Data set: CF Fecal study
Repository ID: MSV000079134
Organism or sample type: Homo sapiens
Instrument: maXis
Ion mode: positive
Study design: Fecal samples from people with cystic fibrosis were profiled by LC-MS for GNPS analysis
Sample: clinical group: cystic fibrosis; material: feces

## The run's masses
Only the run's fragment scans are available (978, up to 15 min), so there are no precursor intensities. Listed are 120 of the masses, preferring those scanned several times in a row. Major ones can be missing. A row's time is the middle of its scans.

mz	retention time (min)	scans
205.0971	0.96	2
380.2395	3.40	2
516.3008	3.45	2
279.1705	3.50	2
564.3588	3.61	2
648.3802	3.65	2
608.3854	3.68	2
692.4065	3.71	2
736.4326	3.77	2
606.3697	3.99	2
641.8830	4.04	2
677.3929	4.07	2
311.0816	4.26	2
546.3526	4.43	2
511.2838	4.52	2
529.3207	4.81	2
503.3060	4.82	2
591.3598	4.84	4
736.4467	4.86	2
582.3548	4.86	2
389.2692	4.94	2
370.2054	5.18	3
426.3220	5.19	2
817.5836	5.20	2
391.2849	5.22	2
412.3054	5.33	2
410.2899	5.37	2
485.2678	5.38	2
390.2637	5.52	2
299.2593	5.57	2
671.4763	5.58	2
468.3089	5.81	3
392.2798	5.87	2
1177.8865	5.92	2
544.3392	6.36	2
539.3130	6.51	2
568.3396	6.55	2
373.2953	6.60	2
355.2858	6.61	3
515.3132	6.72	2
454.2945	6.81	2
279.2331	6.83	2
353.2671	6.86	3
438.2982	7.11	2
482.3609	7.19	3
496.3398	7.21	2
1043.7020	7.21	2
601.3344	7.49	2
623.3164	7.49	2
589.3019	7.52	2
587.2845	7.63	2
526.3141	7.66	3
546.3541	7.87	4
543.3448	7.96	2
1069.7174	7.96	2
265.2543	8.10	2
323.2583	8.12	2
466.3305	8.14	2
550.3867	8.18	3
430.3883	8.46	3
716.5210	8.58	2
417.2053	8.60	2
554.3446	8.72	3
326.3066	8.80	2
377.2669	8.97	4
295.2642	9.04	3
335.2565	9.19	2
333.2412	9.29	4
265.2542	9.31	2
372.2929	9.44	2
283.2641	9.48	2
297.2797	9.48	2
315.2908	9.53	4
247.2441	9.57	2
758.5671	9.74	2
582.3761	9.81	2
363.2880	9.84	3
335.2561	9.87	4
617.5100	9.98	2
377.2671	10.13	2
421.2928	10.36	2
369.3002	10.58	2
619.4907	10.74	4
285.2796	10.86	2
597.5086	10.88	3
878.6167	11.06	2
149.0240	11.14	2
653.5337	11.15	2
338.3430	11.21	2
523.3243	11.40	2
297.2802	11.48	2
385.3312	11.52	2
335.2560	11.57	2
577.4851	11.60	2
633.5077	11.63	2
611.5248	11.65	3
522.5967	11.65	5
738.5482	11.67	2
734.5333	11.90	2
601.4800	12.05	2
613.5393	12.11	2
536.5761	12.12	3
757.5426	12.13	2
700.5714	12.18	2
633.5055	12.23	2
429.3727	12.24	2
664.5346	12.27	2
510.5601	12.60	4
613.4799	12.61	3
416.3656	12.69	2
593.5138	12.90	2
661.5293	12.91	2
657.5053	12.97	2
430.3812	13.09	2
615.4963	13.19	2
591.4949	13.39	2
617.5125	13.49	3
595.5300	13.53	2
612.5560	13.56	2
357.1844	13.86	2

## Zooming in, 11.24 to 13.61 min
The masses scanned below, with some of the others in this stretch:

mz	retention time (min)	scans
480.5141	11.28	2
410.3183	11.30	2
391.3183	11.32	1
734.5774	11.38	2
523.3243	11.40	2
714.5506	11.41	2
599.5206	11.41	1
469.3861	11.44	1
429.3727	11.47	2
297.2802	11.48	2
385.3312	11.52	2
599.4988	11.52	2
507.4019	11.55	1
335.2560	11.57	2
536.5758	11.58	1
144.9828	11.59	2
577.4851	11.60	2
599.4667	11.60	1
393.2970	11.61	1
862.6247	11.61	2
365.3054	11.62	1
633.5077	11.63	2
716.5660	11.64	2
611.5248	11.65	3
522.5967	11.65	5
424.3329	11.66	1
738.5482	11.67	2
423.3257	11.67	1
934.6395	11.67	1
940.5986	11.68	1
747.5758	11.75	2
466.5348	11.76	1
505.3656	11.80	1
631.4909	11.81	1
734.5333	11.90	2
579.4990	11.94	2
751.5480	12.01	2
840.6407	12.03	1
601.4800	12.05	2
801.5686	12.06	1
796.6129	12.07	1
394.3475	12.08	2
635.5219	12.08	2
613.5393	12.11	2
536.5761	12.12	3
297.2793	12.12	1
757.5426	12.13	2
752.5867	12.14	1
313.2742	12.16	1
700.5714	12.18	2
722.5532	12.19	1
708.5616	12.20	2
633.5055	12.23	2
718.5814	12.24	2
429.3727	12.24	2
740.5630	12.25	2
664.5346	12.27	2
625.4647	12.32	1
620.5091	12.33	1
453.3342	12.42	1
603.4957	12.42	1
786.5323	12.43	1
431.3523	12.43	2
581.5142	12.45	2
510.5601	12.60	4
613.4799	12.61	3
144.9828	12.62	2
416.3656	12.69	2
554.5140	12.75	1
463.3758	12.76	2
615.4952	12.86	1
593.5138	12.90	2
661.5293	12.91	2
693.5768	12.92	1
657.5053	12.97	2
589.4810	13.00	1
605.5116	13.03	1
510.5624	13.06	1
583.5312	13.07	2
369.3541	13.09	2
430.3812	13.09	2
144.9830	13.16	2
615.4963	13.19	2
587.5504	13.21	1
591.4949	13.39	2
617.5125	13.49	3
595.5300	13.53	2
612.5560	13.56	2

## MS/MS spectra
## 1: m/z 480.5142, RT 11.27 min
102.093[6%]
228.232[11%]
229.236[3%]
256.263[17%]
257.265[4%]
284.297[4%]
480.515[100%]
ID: C32H66NO+; most likely C32H65NO as [M+H]+. No structure assigned. Likely class: Fatty Acyls.
Peak formulas, by exact mass: 102.093: C5H12NO+; 228.232: C14H30NO+; 256.263: C16H34NO+; 284.297: C18H38NO+ loss of C14H28; 480.515: precursor

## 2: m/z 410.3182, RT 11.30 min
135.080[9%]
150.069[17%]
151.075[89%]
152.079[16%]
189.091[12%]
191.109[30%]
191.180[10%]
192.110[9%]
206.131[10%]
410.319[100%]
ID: Unknown.

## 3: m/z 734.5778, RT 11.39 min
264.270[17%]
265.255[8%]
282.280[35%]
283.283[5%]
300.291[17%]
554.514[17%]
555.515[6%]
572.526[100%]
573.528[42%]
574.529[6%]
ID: C40H80NO10+; most likely C40H79NO10 as [M+H]+. No structure assigned. Likely class: Sphingolipids.
Peak formulas, by exact mass: 264.270: C18H34N+; 265.255: C18H33O+; 282.280: C18H36NO+; 300.291: C18H38NO2+; 554.514: C34H68NO4+ loss of C6H12O6; 572.526: C34H70NO5+ loss of C6H10O5

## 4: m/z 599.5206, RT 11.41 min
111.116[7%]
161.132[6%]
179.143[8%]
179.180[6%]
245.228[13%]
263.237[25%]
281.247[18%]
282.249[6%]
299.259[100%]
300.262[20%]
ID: Fragments with one fitting formula: 111.116 C8H15+.

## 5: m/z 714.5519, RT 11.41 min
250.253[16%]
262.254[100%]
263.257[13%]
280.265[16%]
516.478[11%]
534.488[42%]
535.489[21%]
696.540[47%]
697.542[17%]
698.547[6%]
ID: A weak lead: HexCer 34:2;O3, C40H75NO9, [M+H]+.
Peak formulas, by exact mass: 250.253: C17H32N+; 262.254: C18H32N+; 280.265: C18H34NO+; 516.478: C34H62NO2+ loss of C6H14O7; 534.488: C34H64NO3+ loss of C6H12O6; 696.540: C40H74NO8+ loss of H2O

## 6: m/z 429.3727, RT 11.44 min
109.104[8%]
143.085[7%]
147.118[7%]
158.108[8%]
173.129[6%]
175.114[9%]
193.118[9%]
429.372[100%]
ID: The ion is C29H49O2+. This scan alone may not settle the call.

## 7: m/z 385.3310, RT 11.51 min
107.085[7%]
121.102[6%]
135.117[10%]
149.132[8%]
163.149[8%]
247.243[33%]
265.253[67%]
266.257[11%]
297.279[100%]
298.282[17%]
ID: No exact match. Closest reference: Methyl 12-hydroxyoctadecanoate, CCCCCCC(O)CCCCCCCCCCC(=O)OC ([M+H]+ 315.2894), shifted by +70.0419 (+C4H6O). 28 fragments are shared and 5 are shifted. Ion C23H45O4+, neutral C23H44O4. The link is tentative.
Peak formulas, by exact mass: 107.085: C8H11+; 121.102: C9H13+; 135.117: C10H15+; 149.132: C11H17+; 163.149: C12H19+; 265.253: C18H33O+ loss of C5H12O3; 297.279: C19H37O2+ loss of C4H8O2

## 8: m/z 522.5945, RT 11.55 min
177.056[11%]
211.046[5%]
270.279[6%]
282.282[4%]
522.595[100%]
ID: The ion is C36H76N+. This scan alone may not settle the call.

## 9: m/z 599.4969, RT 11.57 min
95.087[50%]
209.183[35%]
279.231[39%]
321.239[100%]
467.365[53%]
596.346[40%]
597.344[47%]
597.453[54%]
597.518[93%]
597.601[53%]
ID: Tentative composition C37H68NaO4+. This scan alone may not settle the call.

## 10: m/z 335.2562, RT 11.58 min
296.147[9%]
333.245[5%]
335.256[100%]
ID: Tentative composition C21H35O3+. Possibly formed in the source.

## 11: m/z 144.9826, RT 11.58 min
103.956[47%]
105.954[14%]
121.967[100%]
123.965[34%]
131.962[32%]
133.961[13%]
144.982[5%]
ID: Reads as inorganic or metal-containing ion.

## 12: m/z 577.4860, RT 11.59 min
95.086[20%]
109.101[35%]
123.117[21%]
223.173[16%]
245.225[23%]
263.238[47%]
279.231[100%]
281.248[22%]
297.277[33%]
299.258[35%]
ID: Tentative composition C36H65O5+.
Peak formulas, by exact mass: 95.086: C7H11+; 109.101: C8H13+; 123.117: C9H15+; 245.225: C18H29+; 263.238: C18H31O+; 279.231: C18H31O2+; 281.248: C18H33O2+; 297.277: C19H37O2+; 299.258: C18H35O3+

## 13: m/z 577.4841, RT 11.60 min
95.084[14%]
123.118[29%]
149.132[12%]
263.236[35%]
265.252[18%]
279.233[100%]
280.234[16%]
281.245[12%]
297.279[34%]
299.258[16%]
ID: Tentative composition C36H65O5+.
Peak formulas, by exact mass: 95.084: C7H11+; 123.118: C9H15+; 149.132: C11H17+; 263.236: C18H31O+; 265.252: C18H33O+; 279.233: C18H31O2+; 297.279: C19H37O2+; 299.258: C18H35O3+

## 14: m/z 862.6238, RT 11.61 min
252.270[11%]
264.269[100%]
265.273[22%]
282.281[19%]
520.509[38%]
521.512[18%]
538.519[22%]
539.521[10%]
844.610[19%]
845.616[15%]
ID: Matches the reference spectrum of Hex2Cer 18:1;O2/16:0: C46H87NO13, ion [M+H]+. Class: dihexosylceramide.
Peak formulas, by exact mass: 252.270: C17H34N+; 264.269: C18H34N+; 282.281: C18H36NO+; 520.509: C34H66NO2+; 538.519: C34H68NO3+

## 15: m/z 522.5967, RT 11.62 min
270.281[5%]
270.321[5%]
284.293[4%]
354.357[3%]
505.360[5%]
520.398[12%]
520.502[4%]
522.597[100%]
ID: The ion is C36H76N+. This scan alone may not settle the call.

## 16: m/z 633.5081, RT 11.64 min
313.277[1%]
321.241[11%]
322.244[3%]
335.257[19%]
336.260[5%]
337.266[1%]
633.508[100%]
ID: C37H70NaO6+; most likely C37H70O6 as [M+Na]+. No structure assigned.
Peak formulas, by exact mass: 313.277: C19H37O3+; 633.508: precursor

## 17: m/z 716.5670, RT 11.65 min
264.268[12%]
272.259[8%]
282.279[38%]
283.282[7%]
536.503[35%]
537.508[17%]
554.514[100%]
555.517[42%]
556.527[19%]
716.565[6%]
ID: Lipid HexCer 34:0;O4 (C40H79NO10, [M+H-H2O]+); chains and positions are not fixed.
Peak formulas, by exact mass: 264.268: C18H34N+; 272.259: C16H34NO2+; 282.279: C18H36NO+; 536.503: C34H66NO3+ loss of C6H12O6; 554.514: C34H68NO4+ loss of C6H10O5; 556.527: C34H70NO4+ loss of C6H8O5; 716.565: precursor

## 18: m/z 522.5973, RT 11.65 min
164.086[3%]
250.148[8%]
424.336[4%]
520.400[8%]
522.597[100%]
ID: Tentative composition C36H76N+.

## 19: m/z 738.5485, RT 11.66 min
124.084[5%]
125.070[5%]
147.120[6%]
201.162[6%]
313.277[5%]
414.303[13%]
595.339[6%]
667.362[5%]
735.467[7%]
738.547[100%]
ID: The ion is C40H77NNaO9+. Another ion of the same compound would help confirm this.

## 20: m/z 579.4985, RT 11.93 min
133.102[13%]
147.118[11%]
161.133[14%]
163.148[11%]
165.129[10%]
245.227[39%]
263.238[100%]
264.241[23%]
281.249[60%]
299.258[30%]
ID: The ion is C36H67O5+. Likely class: Fatty Acyls.
Peak formulas, by exact mass: 133.102: C10H13+; 147.118: C11H15+; 161.133: C12H17+; 163.148: C12H19+; 165.129: C11H17O+; 245.227: C18H29+; 263.238: C18H31O+; 281.249: C18H33O2+; 299.258: C18H35O3+

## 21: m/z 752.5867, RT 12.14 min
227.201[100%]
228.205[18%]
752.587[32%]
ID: Tentatively CCCCCCCCCCCC(=O)OCCOCCOCCOCCOCCOCCOCCOCCOC(=O)CCCCCCCCCCC or a related isomer (C40H78O11, [M+NH4]+).
Peak formulas, by exact mass: 227.201: C14H27O2+; 752.587: precursor

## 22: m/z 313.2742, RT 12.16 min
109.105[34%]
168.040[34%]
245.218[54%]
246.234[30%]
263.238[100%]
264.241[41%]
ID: Tentative composition C19H37O3+.

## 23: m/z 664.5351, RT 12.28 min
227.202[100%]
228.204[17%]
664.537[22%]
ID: C36H74NO9+; most likely C36H70O9 as [M+NH4]+. No structure assigned.
Peak formulas, by exact mass: 227.202: C14H27O2+; 664.537: precursor

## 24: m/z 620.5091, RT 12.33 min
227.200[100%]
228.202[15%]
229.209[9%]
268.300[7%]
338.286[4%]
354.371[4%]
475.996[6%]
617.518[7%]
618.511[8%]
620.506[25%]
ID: Tentatively CCCCCCCCCCCC(=O)OCCOCCOCCOCCOCCOC(=O)CCCCCCCCCCC or a related isomer (C34H66O8, [M+NH4]+). Likely class: Fatty Acyls.
Peak formulas, by exact mass: 227.200: C14H27O2+; 268.300: C18H38N+; 338.286: C24H36N+; 354.371: C23H48NO+; 620.506: precursor

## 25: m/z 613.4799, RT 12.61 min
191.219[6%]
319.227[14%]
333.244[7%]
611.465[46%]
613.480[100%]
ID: Tentative composition C39H65O5+. This scan alone may not settle the call.

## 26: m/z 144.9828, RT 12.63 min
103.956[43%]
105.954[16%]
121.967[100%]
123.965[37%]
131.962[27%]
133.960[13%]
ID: Reads as inorganic or metal-containing ion.

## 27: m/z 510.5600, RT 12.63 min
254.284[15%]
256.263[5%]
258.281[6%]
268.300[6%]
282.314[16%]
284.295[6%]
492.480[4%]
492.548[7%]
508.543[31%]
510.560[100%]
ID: The ion is C34H72NO+.
Possible structures for C34H71NO [M+H]+ (probability): 0.14 CCCCCCCCCCCCCCCCCC[NH+]([O-])CCCCCCCCCCCCCCCC (in silico); 0.03 N-ethyl-N-hexadecylhexadecan-1-amine oxide, CCCCCCCCCCCCCCCC[N+]([O-])(CC)CCCCCCCCCCCCCCCC; 0.83 not listed
Peak formulas, by exact mass: 254.284: C17H36N+; 256.263: C16H34NO+; 258.281: C16H36NO+; 268.300: C18H38N+; 282.314: C19H40N+; 284.295: C18H38NO+; 492.548: C34H70N+ loss of H2O; 510.560: precursor

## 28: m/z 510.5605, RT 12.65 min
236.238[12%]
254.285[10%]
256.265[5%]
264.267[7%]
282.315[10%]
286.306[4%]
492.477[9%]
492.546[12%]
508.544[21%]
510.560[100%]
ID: C34H72NO+; most likely C34H71NO as [M+H]+. No structure assigned.

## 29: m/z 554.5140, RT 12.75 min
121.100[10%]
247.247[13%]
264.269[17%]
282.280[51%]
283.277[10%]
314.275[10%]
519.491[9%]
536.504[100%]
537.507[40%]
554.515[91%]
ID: C34H68NO4+; most likely C34H67NO4 as [M+H]+. No structure assigned. Likely class: Sphingolipids.
Peak formulas, by exact mass: 121.100: C9H13+; 264.269: C18H34N+; 282.280: C18H36NO+; 536.504: C34H66NO3+ loss of H2O; 554.515: precursor

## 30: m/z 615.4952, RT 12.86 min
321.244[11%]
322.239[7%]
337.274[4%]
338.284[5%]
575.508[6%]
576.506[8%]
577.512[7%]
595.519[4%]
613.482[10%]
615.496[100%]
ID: Tentative composition C39H67O5+. This scan alone may not settle the call.

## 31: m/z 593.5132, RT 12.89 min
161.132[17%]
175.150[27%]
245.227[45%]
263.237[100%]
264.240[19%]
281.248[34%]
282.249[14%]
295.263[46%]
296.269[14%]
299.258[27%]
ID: C37H69O5+; most likely C37H68O5 as [M+H]+. No structure assigned. Likely class: Fatty Acyls.
Peak formulas, by exact mass: 161.132: C12H17+; 175.150: C13H19+; 245.227: C18H29+; 263.237: C18H31O+; 281.248: C18H33O2+; 295.263: C19H35O2+; 299.258: C18H35O3+

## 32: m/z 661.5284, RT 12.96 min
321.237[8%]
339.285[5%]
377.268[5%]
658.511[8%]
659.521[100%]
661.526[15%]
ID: Reads as inorganic or metal-containing ion. This scan alone may not settle the call.

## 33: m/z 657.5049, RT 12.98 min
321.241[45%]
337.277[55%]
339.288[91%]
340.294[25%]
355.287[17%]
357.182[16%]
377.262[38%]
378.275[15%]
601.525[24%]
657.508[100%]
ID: No annotation.

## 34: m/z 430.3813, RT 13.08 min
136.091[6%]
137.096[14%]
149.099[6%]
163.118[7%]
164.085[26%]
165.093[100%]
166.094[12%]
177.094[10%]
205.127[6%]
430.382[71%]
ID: Tentative formulas, best first: C25H53NO2P+, score 0.10.

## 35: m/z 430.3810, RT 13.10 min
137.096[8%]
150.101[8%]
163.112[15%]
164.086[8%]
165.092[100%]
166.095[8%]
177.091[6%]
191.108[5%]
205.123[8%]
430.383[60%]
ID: Tentative composition C29H49O2+. What was isolated is the M+1 isotope of that ion.

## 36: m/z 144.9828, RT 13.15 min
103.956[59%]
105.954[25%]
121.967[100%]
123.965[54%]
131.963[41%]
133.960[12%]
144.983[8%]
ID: Reads as inorganic or metal-containing ion.

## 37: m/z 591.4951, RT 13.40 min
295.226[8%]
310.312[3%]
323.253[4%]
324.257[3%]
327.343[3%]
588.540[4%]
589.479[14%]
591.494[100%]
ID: Tentative composition C35H68NaO5+. This scan alone may not settle the call.

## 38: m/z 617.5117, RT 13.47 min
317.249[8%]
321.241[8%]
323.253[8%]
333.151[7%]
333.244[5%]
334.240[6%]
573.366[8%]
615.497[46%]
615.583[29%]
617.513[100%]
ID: The ion is C37H70NaO5+. This scan alone may not settle the call.

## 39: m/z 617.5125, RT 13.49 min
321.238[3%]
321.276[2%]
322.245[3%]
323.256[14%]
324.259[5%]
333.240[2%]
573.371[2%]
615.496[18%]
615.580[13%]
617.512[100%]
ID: The ion is C37H70NaO5+. This scan alone may not settle the call.

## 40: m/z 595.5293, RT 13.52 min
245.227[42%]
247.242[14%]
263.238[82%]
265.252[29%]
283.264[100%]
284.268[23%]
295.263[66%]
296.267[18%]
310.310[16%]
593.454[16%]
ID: C37H71O5+; most likely C37H70O5 as [M+H]+. No structure assigned. Likely class: Fatty Acyls.
Peak formulas, by exact mass: 245.227: C18H29+; 247.242: C18H31+; 263.238: C18H31O+; 265.252: C18H33O+; 283.264: C18H35O2+; 295.263: C19H35O2+

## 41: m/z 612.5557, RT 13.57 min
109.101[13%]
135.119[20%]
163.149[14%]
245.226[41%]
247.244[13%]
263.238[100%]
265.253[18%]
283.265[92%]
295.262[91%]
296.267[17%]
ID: Comes out with scan 40, and together they fit one molecule, C37H70O5, as [M+H]+ there and [M+NH4]+ here. That would make the ion C37H74NO5+.
Peak formulas, by exact mass: 109.101: C8H13+; 163.149: C12H19+; 245.226: C18H29+; 247.244: C18H31+; 263.238: C18H31O+; 265.253: C18H33O+; 283.265: C18H35O2+; 295.262: C19H35O2+

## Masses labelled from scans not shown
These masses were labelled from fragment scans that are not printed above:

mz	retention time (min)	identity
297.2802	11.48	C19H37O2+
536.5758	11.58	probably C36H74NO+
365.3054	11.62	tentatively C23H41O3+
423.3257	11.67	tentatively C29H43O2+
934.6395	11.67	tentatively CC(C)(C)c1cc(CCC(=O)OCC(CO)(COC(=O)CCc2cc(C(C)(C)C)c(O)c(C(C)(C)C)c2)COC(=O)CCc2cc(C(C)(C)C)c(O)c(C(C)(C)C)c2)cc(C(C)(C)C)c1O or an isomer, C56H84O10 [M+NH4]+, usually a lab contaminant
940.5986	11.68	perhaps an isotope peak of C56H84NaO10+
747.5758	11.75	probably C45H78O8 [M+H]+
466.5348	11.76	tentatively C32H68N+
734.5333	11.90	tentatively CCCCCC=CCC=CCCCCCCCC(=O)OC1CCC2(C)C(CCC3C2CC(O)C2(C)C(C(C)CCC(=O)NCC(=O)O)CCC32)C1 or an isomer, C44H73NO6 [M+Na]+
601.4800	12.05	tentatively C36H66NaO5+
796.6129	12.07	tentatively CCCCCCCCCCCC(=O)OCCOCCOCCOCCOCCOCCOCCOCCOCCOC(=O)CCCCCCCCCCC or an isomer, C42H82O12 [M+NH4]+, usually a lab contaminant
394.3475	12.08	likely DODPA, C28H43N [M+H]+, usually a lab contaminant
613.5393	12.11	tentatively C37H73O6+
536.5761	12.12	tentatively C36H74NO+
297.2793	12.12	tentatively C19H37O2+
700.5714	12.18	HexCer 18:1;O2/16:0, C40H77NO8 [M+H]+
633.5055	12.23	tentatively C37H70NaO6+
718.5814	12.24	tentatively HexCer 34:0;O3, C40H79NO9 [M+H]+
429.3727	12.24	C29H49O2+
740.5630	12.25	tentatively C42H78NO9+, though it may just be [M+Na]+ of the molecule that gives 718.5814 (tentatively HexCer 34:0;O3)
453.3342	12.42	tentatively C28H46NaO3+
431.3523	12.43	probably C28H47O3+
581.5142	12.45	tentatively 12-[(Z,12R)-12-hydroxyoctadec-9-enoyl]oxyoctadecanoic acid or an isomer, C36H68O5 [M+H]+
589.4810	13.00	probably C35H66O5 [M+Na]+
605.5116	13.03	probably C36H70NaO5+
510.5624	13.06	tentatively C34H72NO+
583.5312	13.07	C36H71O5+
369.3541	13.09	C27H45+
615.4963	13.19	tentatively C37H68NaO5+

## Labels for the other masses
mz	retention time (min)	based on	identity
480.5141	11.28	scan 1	probably C32H65NO [M+H]+
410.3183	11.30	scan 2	unknown
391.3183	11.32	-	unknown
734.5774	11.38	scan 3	probably C40H79NO10 [M+H]+
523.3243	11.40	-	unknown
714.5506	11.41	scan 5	tentatively HexCer 34:2;O3, C40H75NO9 [M+H]+
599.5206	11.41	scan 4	unknown
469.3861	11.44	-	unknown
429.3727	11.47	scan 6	probably C29H49O2+
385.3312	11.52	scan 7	probably C23H44O4 [M+H]+
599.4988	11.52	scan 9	tentatively C37H68NaO4+
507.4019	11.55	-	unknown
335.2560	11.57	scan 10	tentatively C21H35O3+
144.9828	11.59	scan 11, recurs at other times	probably an inorganic or metal-containing ion (perhaps background, or a peak's tail)
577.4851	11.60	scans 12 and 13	tentatively C36H65O5+
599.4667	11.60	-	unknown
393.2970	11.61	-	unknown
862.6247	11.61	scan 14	putatively Hex2Cer 18:1;O2/16:0, C46H87NO13 [M+H]+
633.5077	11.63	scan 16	probably C37H70O6 [M+Na]+
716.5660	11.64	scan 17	HexCer 34:0;O4, C40H79NO10 [M+H-H2O]+
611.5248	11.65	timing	probably [M+H]+ of the molecule that gives 633.5077 (C37H70O6)
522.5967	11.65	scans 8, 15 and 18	probably C36H76N+
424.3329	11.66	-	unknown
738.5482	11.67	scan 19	probably C40H77NNaO9+
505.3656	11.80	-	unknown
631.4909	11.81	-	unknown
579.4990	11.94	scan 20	C36H67O5+
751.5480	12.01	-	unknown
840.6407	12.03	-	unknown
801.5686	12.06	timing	probably [M+Na]+ of the molecule that gives 796.6129 (C42H82O12), usually a lab contaminant
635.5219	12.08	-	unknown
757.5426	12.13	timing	probably [M+Na]+ of the molecule that gives 752.5867 (C40H78O11), usually a lab contaminant
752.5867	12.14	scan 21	tentatively CCCCCCCCCCCC(=O)OCCOCCOCCOCCOCCOCCOCCOCCOC(=O)CCCCCCCCCCC or an isomer, C40H78O11 [M+NH4]+, usually a lab contaminant
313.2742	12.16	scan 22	tentatively C19H37O3+
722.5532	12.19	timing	probably [M+Na]+ of the molecule that gives 700.5714 (HexCer 18:1;O2/16:0)
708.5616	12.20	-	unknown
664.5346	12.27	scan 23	probably C36H70O9 [M+NH4]+
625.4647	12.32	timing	probably [M+Na]+ of the molecule that gives 620.5091 (C34H66O8), usually a lab contaminant
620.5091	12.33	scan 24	tentatively CCCCCCCCCCCC(=O)OCCOCCOCCOCCOCCOC(=O)CCCCCCCCCCC or an isomer, C34H66O8 [M+NH4]+, usually a lab contaminant
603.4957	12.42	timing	probably [M+Na]+ of the molecule that gives 581.5142 (C36H68O5)
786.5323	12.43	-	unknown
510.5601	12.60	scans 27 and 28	probably C34H71NO [M+H]+
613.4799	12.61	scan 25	tentatively C39H65O5+
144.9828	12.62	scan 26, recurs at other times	probably an inorganic or metal-containing ion (perhaps background, or a peak's tail)
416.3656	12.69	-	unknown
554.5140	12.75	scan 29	probably C34H67NO4 [M+H]+
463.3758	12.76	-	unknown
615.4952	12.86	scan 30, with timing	tentatively C39H67O5+, though it may just be [M+Na]+ of the molecule that gives 593.5138 (C37H68O5)
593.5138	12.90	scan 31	probably C37H68O5 [M+H]+
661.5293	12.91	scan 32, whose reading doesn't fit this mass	unknown
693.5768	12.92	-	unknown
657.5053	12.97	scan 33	unknown
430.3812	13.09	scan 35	perhaps an isotope peak of C29H49O2+
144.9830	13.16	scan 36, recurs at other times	probably an inorganic or metal-containing ion (perhaps background, or a peak's tail)
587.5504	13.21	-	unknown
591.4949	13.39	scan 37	tentatively C35H68NaO5+
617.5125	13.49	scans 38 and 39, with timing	probably [M+Na]+ of the molecule that gives 595.5300 (C37H70O5)
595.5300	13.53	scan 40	probably C37H70O5 [M+H]+
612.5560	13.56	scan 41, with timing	probably [M+NH4]+ of the molecule that gives 595.5300 (C37H70O5)

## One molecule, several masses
- At 11.63 min, 2 masses probably come from one molecule, C37H70O6: 633.5077 [M+Na]+ and 611.5248 [M+H]+.
- At 12.07 min, 2 masses probably come from one molecule, tentatively CCCCCCCCCCCC(=O)OCCOCCOCCOCCOCCOCCOCCOCCOCCOC(=O)CCCCCCCCCCC or an isomer (C42H82O12), usually a lab contaminant: 796.6129 [M+NH4]+ and 801.5686 [M+Na]+.
- At 12.14 min, 2 masses probably come from one molecule, tentatively CCCCCCCCCCCC(=O)OCCOCCOCCOCCOCCOCCOCCOCCOC(=O)CCCCCCCCCCC or an isomer (C40H78O11), usually a lab contaminant: 752.5867 [M+NH4]+ and 757.5426 [M+Na]+.
- At 12.18 min, 2 masses probably come from one molecule, HexCer 18:1;O2/16:0 (C40H77NO8): 700.5714 [M+H]+ and 722.5532 [M+Na]+.
- At 12.33 min, 2 masses probably come from one molecule, tentatively CCCCCCCCCCCC(=O)OCCOCCOCCOCCOCCOC(=O)CCCCCCCCCCC or an isomer (C34H66O8), usually a lab contaminant: 620.5091 [M+NH4]+ and 625.4647 [M+Na]+.
- At 12.45 min, 2 masses probably come from one molecule, tentatively 12-[(Z,12R)-12-hydroxyoctadec-9-enoyl]oxyoctadecanoic acid or an isomer (C36H68O5): 581.5142 [M+H]+ and 603.4957 [M+Na]+.
- At 13.53 min, 3 masses probably come from one molecule, C37H70O5: 595.5300 [M+H]+, 617.5125 [M+Na]+ and 612.5560 [M+NH4]+.